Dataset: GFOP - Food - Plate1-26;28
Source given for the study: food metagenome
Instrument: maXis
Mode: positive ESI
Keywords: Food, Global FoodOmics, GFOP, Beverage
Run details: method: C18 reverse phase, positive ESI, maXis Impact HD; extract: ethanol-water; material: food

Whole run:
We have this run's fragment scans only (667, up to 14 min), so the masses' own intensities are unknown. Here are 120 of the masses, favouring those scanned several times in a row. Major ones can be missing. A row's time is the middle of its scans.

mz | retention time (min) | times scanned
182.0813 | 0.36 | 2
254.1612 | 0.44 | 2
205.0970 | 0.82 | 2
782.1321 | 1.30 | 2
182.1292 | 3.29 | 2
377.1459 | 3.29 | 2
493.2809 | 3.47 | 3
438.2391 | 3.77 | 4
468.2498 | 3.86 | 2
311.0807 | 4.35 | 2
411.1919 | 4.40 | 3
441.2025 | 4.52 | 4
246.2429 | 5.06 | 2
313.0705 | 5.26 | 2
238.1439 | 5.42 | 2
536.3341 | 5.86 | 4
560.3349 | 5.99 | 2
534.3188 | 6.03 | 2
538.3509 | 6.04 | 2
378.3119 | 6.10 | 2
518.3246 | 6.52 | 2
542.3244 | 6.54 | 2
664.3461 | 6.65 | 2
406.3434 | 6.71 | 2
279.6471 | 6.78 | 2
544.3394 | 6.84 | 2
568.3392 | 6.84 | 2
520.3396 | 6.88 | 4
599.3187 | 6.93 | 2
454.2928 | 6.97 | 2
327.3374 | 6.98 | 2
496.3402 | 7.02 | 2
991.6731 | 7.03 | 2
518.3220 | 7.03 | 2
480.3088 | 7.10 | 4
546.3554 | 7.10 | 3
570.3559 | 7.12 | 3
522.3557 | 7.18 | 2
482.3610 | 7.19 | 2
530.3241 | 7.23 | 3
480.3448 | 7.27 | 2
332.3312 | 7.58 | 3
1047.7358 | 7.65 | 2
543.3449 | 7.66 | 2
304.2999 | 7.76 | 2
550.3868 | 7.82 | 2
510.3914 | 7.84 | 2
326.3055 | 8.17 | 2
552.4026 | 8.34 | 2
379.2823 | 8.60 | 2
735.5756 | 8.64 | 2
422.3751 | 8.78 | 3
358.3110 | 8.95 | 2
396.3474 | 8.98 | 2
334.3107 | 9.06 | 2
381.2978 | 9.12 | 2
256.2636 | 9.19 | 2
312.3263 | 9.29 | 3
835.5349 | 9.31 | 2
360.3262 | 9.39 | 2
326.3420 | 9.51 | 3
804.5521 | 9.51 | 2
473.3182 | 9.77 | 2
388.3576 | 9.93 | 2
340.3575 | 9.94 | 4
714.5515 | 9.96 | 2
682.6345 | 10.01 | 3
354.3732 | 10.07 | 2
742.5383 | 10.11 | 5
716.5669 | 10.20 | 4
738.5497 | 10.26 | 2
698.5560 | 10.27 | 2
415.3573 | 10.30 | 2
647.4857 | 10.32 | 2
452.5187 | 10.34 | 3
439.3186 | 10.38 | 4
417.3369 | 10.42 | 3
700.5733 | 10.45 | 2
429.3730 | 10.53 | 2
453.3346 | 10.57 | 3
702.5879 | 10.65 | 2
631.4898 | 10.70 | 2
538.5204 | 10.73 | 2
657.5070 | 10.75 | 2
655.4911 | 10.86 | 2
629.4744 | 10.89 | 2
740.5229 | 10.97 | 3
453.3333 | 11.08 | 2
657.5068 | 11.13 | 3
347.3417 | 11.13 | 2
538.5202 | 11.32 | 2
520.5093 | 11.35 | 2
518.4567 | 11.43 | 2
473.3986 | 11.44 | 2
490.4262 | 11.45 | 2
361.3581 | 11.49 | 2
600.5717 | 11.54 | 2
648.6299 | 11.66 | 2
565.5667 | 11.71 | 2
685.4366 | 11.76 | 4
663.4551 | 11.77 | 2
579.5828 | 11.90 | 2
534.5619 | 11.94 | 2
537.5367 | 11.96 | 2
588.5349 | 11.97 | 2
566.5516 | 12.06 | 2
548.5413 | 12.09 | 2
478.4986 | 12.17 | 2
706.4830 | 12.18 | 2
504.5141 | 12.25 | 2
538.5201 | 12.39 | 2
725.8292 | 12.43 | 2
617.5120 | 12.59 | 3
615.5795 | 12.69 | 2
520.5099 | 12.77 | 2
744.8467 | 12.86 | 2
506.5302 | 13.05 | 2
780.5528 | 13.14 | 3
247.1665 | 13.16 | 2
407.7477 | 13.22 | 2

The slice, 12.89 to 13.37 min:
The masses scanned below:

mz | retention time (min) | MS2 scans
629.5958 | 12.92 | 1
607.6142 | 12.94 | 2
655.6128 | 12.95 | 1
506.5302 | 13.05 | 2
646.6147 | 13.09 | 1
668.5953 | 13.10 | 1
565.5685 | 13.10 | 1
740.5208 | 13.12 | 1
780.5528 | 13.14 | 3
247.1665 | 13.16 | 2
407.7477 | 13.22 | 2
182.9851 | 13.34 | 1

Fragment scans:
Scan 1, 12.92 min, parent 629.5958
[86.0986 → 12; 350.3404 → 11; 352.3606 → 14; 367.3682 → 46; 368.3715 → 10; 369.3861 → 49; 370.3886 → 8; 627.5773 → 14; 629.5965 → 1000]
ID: Ion formula C39H78N2NaO2+; adduct and structure open. This ion alone may not settle the call.

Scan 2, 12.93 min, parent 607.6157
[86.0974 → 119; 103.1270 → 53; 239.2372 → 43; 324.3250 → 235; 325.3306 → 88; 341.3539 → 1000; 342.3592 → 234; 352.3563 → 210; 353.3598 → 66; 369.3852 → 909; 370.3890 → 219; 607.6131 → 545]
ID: Candidate ion formulas, none certain: C39H79N2O2+ 0.17.

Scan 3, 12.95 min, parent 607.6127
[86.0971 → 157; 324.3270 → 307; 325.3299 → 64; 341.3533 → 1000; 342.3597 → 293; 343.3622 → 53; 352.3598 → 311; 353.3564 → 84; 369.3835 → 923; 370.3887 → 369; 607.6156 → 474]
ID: C39H79N2O2+; most likely C39H78N2O2 as [M+H]+. No structure assigned. (p = 0.89). Likely class: Fatty Acyls.
Peak assignments:
  607.6156 C39H79N2O2+ (precursor)
  369.3835 C23H49N2O+
  341.3533 C21H45N2O+
  324.3270 C21H42NO+
  86.0971 C5H12N+
Chance of each structure for C39H78N2O2 [M+H]+:
  19% CCCCCCCCCCCCCCCCCC(=O)NCCCCCNC(=O)CCCCCCCCCCCCCCC (in silico)
  81% none of these

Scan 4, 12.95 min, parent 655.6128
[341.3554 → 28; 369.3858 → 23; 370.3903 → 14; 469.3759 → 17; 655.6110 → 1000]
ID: Best ion formula, uncertain: C41H80N2NaO2+. This ion alone may not settle the call.

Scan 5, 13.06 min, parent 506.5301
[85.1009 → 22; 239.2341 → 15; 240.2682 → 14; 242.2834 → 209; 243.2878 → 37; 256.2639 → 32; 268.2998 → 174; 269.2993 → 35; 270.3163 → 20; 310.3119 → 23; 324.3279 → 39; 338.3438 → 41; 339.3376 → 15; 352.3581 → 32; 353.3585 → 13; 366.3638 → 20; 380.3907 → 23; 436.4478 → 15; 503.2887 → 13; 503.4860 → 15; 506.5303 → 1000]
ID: C34H68NO+; most likely C34H67NO as [M+H]+. No structure assigned.

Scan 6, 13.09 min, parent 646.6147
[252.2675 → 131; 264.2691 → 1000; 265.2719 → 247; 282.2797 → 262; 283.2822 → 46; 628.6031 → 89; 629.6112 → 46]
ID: Lipid: Cer 18:1;O2/24:2 (C42H79NO3, [M+H]+). Double-bond positions are not determined.
Peak assignments:
  628.6031 C42H78NO2+ (H2O lost)
  282.2797 C18H36NO+
  264.2691 C18H34N+

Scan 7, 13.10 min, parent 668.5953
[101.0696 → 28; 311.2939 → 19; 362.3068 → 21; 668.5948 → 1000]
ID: Appears at about the same time as scan 6, and the two masses fit one molecule, C42H79NO3, as [M+H]+ there and [M+Na]+ here. So this ion is probably C42H79NNaO3+.
Peak assignments:
  668.5948 C42H79NNaO3+ (precursor)
  362.3068 C23H40NO2+
  311.2939 C20H39O2+

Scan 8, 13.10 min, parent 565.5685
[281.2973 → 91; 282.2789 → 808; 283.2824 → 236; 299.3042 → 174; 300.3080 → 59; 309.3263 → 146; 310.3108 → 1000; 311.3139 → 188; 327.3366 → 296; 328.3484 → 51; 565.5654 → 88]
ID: Tentatively N-[2-(hexadecanoylamino)ethyl]octadecanamide, CCCCCCCCCCCCCCCCCC(=O)NCCNC(=O)CCCCCCCCCCCCCCC or a related isomer (C36H72N2O2, [M+H]+). (p = 0.64). Likely class: Fatty Acyls.
Peak assignments:
  565.5654 C36H73N2O2+ (precursor)
  327.3366 C20H43N2O+
  310.3108 C20H40NO+
  309.3263 C20H41N2+
  282.2789 C18H36NO+

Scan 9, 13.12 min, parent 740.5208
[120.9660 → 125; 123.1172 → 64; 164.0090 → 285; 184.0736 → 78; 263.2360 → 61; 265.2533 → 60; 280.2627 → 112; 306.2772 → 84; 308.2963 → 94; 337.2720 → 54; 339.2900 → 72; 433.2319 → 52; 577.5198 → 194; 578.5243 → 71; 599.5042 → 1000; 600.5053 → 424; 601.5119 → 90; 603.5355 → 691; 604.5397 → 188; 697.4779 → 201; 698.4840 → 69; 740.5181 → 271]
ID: Ion formula C41H75NO8P+; adduct and structure open. (p = 0.92). Likely class: Glycerophospholipids. A better scan would help confirm this.
Peak assignments:
  740.5181 C41H75NO8P+ (precursor)
  603.5355 C39H71O4+
  599.5042 C39H67O4+
  577.5198 C37H69O4+
  339.2900 C21H39O3+
  308.2963 C20H38NO+
  265.2533 C18H33O+
  184.0736 C5H15NO4P+
  123.1172 C9H15+

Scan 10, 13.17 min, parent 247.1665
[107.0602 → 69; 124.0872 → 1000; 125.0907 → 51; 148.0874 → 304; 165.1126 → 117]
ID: Best ion formula, uncertain: C12H19N6+. (p = 0.74).
Peak assignments:
  148.0874 C8H10N3+ (C4H9N3 lost)
  124.0872 C6H10N3+
  107.0602 C6H7N2+

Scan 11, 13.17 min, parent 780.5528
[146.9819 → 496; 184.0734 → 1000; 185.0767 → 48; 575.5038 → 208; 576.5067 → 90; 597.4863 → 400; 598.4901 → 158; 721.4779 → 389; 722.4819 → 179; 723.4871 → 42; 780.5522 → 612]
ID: Best ion formula, uncertain: C42H80NNaO8P+. (p = 0.62). Likely class: Glycerophospholipids.
Peak assignments:
  780.5522 C42H80NNaO8P+ (precursor)
  721.4779 C39H71NaO8P+ (C3H9N lost)
  146.9819 C2H5NaO4P+

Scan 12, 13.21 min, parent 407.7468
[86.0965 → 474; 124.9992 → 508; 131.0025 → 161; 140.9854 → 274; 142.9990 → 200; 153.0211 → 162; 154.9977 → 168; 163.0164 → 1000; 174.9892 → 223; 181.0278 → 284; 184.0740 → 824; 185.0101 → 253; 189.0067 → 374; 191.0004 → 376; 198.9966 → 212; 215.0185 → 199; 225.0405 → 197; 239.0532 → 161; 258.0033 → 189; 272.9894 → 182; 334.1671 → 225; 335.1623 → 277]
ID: By mass alone: 86.0965 C5H12N+.

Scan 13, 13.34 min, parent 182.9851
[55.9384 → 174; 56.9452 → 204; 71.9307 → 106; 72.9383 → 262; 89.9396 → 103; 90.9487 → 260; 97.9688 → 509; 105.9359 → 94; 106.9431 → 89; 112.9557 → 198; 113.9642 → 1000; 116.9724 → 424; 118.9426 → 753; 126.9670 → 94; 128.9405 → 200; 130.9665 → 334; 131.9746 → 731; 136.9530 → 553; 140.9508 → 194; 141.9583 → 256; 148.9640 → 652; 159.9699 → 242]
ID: Reads as inorganic or metal-containing ion. (p = 0.80)

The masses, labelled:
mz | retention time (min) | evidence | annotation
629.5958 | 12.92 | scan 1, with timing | probably [M+Na]+ of the molecule that gives 607.6142 (C39H78N2O2)
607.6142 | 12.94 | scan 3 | probably C39H78N2O2 [M+H]+
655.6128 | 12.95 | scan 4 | tentatively C41H80N2NaO2+
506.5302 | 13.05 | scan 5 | probably C34H67NO [M+H]+
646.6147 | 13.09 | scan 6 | Cer 18:1;O2/24:2, C42H79NO3 [M+H]+
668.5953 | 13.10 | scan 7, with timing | probably [M+Na]+ of the molecule that gives 646.6147 (Cer 18:1;O2/24:2)
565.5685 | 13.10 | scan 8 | tentatively N-[2-(hexadecanoylamino)ethyl]octadecanamide or an isomer, C36H72N2O2 [M+H]+, usually a lab contaminant
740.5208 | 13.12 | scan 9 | probably C41H75NO8P+
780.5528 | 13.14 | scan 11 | tentatively C42H80NNaO8P+
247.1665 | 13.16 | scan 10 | tentatively C12H19N6+
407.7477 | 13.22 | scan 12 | unassigned
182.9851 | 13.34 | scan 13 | probably an inorganic or metal-containing ion

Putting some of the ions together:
- At 12.94 min, 2 masses probably come from one molecule, C39H78N2O2: 607.6142 [M+H]+ and 629.5958 [M+Na]+.
- At 13.09 min, 2 masses probably come from one molecule, Cer 18:1;O2/24:2 (C42H79NO3): 646.6147 [M+H]+ and 668.5953 [M+Na]+.